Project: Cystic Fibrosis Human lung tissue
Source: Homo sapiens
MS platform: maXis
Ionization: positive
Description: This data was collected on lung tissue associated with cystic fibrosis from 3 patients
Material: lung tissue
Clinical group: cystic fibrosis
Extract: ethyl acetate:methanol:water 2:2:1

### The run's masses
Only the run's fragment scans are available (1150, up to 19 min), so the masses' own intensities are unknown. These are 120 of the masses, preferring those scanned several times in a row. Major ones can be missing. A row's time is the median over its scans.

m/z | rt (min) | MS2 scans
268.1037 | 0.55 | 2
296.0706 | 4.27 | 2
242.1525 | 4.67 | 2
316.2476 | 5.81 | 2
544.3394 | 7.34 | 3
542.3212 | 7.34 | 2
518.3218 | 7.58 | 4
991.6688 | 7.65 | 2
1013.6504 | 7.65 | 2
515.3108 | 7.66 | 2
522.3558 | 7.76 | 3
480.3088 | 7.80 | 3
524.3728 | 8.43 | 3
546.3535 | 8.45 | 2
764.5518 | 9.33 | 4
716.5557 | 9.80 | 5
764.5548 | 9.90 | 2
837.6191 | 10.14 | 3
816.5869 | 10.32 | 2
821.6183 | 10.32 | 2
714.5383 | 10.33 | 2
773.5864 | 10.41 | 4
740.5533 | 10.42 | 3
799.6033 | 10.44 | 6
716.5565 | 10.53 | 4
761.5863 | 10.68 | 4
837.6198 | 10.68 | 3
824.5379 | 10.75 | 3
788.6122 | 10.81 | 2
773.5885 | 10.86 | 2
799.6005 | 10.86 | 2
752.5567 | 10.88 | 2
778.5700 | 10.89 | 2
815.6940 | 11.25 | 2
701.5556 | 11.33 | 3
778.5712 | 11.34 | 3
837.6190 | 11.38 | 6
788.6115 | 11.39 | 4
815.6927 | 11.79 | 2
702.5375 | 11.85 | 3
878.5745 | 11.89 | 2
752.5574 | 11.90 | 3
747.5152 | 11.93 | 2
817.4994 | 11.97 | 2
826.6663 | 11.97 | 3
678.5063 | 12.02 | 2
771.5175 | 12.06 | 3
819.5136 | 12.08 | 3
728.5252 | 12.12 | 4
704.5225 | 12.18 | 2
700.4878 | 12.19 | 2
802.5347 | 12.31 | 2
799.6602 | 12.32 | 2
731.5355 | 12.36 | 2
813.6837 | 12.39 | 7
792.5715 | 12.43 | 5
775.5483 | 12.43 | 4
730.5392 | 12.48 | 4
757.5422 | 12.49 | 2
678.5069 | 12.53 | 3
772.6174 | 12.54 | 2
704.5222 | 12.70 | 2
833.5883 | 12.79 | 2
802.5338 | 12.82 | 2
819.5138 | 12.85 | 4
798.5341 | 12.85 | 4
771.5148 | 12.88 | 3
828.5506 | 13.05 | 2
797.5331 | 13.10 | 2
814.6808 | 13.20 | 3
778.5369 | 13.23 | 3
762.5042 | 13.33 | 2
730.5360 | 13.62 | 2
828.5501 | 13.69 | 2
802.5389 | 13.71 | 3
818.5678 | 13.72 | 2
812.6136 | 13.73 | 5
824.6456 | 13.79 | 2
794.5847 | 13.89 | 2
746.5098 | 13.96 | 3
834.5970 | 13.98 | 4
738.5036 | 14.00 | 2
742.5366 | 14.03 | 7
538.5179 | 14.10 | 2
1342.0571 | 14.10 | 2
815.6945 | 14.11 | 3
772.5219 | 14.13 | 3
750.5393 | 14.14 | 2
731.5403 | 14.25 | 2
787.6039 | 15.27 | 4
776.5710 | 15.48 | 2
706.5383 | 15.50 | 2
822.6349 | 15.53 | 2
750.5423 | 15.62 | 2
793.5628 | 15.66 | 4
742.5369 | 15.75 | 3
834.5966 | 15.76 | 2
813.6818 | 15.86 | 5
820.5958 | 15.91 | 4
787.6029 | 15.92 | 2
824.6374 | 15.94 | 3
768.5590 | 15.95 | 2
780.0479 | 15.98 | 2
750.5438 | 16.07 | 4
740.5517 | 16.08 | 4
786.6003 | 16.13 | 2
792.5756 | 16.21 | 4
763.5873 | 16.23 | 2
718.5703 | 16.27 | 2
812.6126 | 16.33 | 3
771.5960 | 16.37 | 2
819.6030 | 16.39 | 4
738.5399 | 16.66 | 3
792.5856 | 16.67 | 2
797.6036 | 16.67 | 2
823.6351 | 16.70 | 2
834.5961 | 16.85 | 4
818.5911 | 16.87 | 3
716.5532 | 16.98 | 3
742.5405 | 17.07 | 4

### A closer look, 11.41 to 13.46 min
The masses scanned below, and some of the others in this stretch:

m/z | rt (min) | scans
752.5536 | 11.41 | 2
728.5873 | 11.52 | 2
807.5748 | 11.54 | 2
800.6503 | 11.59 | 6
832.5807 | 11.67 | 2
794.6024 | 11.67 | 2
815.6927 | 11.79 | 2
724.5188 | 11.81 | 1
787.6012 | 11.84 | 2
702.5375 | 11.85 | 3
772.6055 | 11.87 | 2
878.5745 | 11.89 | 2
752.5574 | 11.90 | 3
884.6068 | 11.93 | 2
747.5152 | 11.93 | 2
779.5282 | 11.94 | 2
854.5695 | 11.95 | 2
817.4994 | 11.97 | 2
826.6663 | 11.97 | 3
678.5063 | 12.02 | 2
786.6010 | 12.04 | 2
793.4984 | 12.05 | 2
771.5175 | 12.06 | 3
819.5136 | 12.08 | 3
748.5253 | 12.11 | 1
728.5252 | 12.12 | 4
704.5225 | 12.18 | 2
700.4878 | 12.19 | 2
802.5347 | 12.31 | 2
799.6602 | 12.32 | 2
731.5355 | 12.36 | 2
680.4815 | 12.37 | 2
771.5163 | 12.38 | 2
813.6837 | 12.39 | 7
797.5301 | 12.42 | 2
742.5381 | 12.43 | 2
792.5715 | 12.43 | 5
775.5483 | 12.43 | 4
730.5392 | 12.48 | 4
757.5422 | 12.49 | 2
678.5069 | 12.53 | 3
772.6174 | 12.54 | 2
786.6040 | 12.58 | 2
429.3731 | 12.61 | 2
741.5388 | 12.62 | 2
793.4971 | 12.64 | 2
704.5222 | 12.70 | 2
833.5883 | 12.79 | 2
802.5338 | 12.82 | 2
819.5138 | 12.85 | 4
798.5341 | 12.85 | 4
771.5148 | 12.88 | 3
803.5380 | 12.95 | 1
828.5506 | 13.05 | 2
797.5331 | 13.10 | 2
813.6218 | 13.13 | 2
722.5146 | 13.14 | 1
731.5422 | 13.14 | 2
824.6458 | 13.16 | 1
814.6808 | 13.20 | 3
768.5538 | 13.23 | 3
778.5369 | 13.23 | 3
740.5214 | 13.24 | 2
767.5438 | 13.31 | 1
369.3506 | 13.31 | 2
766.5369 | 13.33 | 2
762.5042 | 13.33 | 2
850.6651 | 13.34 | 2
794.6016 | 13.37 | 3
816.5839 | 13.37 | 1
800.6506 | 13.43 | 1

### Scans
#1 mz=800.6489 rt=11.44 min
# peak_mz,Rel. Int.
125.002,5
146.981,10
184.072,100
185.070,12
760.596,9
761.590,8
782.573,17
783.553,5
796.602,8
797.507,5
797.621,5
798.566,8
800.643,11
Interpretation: Probably PC O-38:2, C46H90NO7P, as [M+H]+. Estimated probability 0.70.

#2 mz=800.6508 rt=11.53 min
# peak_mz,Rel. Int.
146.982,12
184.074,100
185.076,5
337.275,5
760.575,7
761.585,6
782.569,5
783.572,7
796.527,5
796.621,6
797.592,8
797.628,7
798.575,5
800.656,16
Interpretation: Probably PC O-38:2, C46H90NO7P, as [M+H]+. Estimated probability 0.73.
Peak assignments:
- m/z 337.275 C21H37O3+
- m/z 800.656 C46H91NO7P+ (precursor)

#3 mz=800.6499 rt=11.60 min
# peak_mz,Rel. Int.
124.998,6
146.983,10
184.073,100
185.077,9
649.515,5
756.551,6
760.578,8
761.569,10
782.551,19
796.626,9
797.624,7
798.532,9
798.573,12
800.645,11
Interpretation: Probably PC O-38:2, C46H90NO7P, as [M+H]+. Estimated probability 0.70.
Peak assignments:
- m/z 649.515 C36H74O7P+
- m/z 800.645 C46H91NO7P+ (precursor)

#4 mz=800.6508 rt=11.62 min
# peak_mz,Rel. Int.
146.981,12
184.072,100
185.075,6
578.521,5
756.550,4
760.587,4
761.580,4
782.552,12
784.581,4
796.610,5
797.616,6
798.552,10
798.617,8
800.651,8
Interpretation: Probably PC O-38:2, C46H90NO7P, as [M+H]+. Estimated probability 0.71.

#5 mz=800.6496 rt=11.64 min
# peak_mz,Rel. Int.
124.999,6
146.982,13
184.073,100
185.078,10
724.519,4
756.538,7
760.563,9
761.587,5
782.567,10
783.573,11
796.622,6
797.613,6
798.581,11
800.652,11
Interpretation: A weak lead: PC O-38:2, C46H90NO7P, [M+H]+. A better scan would help confirm this. Estimated probability 0.69.

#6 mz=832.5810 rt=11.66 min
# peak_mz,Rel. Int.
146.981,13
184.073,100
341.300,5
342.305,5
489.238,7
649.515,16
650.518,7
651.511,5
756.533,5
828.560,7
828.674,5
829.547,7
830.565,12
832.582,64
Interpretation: Likely formula C48H82NO8P ([M+H]+, ion C48H83NO8P+). Estimated probability 0.90. Class: Glycerophospholipids.
Peak assignments:
- m/z 489.238 C27H38O6P+
- m/z 756.533 C45H75NO6P+
- m/z 832.582 C48H83NO8P+ (precursor)

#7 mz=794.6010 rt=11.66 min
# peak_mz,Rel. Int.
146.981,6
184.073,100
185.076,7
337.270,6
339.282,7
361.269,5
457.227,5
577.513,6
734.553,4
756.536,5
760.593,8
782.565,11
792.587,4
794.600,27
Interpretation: Likely formula C46H84NO7P ([M+H]+, ion C46H85NO7P+). Estimated probability 0.91. Class: Glycerophospholipids. A better scan would help confirm this.
Peak assignments:
- m/z 734.553 C43H77NO6P+
- m/z 794.600 C46H85NO7P+ (precursor)

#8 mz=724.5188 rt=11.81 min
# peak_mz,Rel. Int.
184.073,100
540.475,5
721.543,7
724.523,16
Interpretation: Best ion formula, uncertain: C39H76NNaO7P+. This ion alone may not settle the call. Estimated probability 0.61.

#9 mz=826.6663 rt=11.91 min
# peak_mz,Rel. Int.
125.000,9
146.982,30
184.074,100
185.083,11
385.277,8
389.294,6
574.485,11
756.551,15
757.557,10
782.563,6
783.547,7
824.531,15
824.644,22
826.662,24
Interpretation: Likely formula C48H92NO7P ([M+H]+, ion C48H93NO7P+). Estimated probability 0.82. Class: Glycerophospholipids. A better scan would help confirm this.
Peak assignments:
- m/z 574.485 C36H64NO4+
- m/z 826.662 C48H93NO7P+ (precursor)

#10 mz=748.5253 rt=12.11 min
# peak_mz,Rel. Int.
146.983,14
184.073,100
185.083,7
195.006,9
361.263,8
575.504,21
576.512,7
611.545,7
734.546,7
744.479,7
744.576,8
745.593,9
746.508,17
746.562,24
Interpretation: Best ion formula, uncertain: C43H75NO7P+.
Peak assignments:
- m/z 195.006 C5H8O6P+
- m/z 575.504 C37H67O4+

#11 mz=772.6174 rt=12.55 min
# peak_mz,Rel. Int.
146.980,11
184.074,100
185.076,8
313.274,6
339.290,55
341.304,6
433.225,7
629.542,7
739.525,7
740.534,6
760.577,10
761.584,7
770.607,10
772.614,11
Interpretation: Likely formula C44H86NO7P ([M+H]+, ion C44H87NO7P+). Estimated probability 0.89. Class: Glycerophospholipids. A better scan would help confirm this.
Peak assignments:
- m/z 313.274 C19H37O3+
- m/z 339.290 C21H39O3+
- m/z 341.304 C21H41O3+

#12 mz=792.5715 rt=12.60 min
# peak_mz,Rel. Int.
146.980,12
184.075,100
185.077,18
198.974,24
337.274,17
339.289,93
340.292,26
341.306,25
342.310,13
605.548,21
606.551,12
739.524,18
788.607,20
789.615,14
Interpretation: Best ion formula, uncertain: C42H83NO10P+. Estimated probability 0.85. Class: Glycerophospholipids.
Peak assignments:
- m/z 337.274 C21H37O3+
- m/z 339.289 C21H39O3+
- m/z 341.306 C21H41O3+
- m/z 605.548 C39H73O4+
- m/z 739.524 C42H76O8P+

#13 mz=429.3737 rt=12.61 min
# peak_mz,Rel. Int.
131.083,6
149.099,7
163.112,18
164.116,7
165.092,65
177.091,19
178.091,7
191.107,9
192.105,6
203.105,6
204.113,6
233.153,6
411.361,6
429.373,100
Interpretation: The ion is C29H49O2+. A better scan would help confirm this. Estimated probability 0.93.
Peak assignments:
- m/z 163.112 C11H15O+
- m/z 165.092 C10H13O2+
- m/z 177.091 C11H13O2+
- m/z 191.107 C12H15O2+
- m/z 203.105 C13H15O2+
- m/z 233.153 C15H21O2+
- m/z 411.361 C29H47O+
- m/z 429.373 C29H49O2+ (precursor)

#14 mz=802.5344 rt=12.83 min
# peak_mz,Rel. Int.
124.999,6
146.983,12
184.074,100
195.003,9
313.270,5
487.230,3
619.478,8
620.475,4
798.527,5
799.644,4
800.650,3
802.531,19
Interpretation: The ion is C44H78NNaO8P+. Estimated probability 0.92. Class: Glycerophospholipids. A better scan would help confirm this.
Peak assignments:
- m/z 195.003 C3H9NaO6P+
- m/z 802.531 C44H78NNaO8P+ (precursor)

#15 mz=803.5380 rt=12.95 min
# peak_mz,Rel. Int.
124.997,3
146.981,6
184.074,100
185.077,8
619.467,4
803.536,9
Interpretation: Best ion formula, uncertain: C44H78NNaO8P+. The selected precursor is its M+1 isotope peak. Estimated probability 0.78.

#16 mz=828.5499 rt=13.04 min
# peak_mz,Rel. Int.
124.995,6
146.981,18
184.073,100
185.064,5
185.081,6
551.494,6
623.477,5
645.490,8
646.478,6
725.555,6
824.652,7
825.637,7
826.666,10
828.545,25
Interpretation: Probably PC 40:9, C48H78NO8P, as [M+H]+. Estimated probability 0.76.
Peak assignments:
- m/z 623.477 C37H68O5P+
- m/z 828.545 C48H79NO8P+ (precursor)

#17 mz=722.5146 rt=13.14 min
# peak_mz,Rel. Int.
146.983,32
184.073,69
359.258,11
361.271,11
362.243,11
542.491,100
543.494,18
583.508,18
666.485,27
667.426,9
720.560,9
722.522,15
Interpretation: Best ion formula, uncertain: C41H73NO7P+.
Peak assignments:
- m/z 359.258 C23H35O3+
- m/z 361.271 C23H37O3+
- m/z 362.243 C18H37NO4P+
- m/z 542.491 C36H64NO2+
- m/z 583.508 C39H67O3+
- m/z 666.485 C38H69NO6P+

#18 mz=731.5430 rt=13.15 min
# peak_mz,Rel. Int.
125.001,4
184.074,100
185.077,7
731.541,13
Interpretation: Probably PC 32:2, C40H76NO8P, as [M+H]+. The selected precursor is its M+1 isotope peak. Estimated probability 0.82.

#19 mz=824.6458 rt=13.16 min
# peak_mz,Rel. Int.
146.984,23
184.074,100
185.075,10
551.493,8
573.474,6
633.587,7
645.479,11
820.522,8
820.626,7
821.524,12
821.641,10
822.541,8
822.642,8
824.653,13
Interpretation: Best ion formula, uncertain: C48H91NO7P+. A better scan would help confirm this. Estimated probability 0.61.
Peak assignments:
- m/z 645.479 C36H70O7P+
- m/z 824.653 C48H91NO7P+ (precursor)

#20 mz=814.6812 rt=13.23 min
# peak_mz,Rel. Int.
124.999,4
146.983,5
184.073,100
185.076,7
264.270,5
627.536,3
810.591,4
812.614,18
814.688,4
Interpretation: Probably SM 42:2;O2, C47H93N2O6P, as [M+H]+. The selected precursor is its M+1 isotope peak. Estimated probability 0.73.

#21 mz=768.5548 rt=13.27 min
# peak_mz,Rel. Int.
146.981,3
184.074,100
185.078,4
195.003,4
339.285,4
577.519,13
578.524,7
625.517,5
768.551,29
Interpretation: Likely formula C43H78NO8P ([M+H]+, ion C43H79NO8P+). Estimated probability 0.91. Class: Glycerophospholipids.
Peak assignments:
- m/z 577.519 C37H69O4+

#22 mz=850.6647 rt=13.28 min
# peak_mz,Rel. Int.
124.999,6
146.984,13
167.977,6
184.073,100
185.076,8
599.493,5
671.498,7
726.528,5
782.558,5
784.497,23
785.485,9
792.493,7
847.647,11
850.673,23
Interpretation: Likely formula C50H92NO7P ([M+H]+, ion C50H93NO7P+). Estimated probability 0.80. Class: Glycerophospholipids.
Peak assignments:
- m/z 671.498 C38H72O7P+
- m/z 850.673 C50H93NO7P+ (precursor)

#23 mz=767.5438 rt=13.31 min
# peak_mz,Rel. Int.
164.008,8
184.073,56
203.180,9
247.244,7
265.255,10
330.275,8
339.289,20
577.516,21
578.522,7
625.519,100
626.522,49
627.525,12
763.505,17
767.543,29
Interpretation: Best ion formula, uncertain: C43H77NO8P+. Estimated probability 0.84. Class: Glycerophospholipids. The selected precursor is its M+1 isotope peak.

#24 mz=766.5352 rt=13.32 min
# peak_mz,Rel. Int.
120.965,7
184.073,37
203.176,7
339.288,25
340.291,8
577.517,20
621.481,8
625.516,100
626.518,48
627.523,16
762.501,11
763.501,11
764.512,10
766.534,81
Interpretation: The ion is C43H77NO8P+.

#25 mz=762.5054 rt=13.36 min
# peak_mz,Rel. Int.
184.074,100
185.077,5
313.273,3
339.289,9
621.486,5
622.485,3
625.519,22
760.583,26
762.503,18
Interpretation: Best ion formula, uncertain: C41H74NNaO8P+. Estimated probability 0.64. Class: Glycerophospholipids.
Peak assignments:
- m/z 625.519 C39H70NaO4+
- m/z 762.503 C41H74NNaO8P+ (precursor)

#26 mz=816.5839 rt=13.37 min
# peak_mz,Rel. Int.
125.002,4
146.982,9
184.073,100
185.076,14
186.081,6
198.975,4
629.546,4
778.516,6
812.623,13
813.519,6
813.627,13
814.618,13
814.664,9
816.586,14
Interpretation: Best ion formula, uncertain: C46H84NNaO7P+. This ion alone may not settle the call. Estimated probability 0.67.

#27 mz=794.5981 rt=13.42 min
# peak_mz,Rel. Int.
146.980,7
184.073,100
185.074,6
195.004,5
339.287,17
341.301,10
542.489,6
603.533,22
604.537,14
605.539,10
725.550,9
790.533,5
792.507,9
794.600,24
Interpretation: A weak lead: PC O-38:5, C46H84NO7P, [M+H]+. A better scan would help confirm this. Estimated probability 0.59.
Peak assignments:
- m/z 195.004 C5H8O6P+
- m/z 339.287 C21H39O3+
- m/z 603.533 C39H71O4+
- m/z 725.550 C42H78O7P+
- m/z 794.600 C46H85NO7P+ (precursor)

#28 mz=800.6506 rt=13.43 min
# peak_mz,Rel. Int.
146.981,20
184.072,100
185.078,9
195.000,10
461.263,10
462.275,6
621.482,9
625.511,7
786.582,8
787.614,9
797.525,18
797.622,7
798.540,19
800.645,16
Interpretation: A weak lead: PC O-38:2, C46H90NO7P, [M+H]+. Estimated probability 0.66.
Peak assignments:
- m/z 461.263 C23H42O7P+
- m/z 621.482 C34H70O7P+
- m/z 625.511 C34H74O7P+
- m/z 800.645 C46H91NO7P+ (precursor)

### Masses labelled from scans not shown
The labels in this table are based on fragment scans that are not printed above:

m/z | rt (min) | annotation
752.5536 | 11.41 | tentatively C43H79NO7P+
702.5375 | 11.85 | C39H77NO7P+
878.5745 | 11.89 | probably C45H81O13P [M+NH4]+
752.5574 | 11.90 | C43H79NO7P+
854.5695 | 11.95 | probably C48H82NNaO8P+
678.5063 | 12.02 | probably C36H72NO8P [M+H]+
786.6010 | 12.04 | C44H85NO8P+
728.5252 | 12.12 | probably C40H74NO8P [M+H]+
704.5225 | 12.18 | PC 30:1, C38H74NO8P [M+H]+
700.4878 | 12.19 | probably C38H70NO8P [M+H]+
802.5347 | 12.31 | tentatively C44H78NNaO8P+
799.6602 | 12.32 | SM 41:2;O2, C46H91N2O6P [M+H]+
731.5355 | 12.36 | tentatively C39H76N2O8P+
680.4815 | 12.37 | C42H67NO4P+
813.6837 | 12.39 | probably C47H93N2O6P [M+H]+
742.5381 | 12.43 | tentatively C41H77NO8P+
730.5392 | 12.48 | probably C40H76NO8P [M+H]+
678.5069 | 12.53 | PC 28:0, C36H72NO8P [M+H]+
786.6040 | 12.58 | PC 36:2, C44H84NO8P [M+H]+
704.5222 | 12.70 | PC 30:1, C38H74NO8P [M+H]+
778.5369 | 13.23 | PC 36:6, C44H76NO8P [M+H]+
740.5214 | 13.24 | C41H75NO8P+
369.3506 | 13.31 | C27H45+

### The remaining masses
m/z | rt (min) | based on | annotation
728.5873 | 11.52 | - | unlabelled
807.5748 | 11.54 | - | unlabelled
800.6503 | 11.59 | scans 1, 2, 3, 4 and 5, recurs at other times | likely PC O-38:2, C46H90NO7P [M+H]+ (perhaps background, or a peak's tail)
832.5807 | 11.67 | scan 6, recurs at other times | probably C48H82NO8P [M+H]+ (perhaps background, or a peak's tail)
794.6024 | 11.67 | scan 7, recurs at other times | probably C46H84NO7P [M+H]+ (perhaps background, or a peak's tail)
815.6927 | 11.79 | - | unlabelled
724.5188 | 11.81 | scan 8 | tentatively C39H76NNaO7P+
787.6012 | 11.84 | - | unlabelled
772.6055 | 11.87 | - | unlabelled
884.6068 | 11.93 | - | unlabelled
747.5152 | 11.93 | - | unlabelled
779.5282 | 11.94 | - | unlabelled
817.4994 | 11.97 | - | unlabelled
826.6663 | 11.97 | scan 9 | probably C48H92NO7P [M+H]+
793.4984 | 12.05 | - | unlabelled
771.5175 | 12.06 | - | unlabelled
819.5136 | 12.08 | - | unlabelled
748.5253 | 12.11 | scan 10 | tentatively C43H75NO7P+
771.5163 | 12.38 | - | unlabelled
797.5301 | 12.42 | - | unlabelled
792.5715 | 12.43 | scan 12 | tentatively C42H83NO10P+
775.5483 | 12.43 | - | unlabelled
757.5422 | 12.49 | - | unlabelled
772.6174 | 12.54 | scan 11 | probably C44H86NO7P [M+H]+
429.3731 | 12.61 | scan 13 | probably C29H49O2+
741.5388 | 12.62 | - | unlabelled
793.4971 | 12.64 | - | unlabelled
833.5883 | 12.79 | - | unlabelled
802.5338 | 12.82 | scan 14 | probably C44H78NNaO8P+
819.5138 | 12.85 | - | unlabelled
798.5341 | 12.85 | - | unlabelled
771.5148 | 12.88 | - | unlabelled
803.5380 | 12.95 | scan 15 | perhaps an isotope peak of C44H78NNaO8P+
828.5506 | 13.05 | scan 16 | likely PC 40:9, C48H78NO8P [M+H]+
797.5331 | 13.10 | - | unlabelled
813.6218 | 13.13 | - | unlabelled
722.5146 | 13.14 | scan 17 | tentatively C41H73NO7P+
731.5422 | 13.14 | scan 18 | perhaps an isotope peak of C40H77NO8P+
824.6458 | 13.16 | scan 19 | tentatively C48H91NO7P+
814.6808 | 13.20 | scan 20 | perhaps an isotope peak of C47H94N2O6P+
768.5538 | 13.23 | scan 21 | probably C43H78NO8P [M+H]+
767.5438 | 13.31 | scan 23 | perhaps an isotope peak of C43H77NO8P+
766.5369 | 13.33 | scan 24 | probably C43H77NO8P+
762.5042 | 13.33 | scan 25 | tentatively C41H74NNaO8P+
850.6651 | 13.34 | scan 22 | probably C50H92NO7P [M+H]+
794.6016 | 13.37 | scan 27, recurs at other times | tentatively PC O-38:5, C46H84NO7P [M+H]+ (perhaps background, or a peak's tail)
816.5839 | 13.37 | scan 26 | tentatively C46H84NNaO7P+
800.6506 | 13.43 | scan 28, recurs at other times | tentatively PC O-38:2, C46H90NO7P [M+H]+ (perhaps background, or a peak's tail)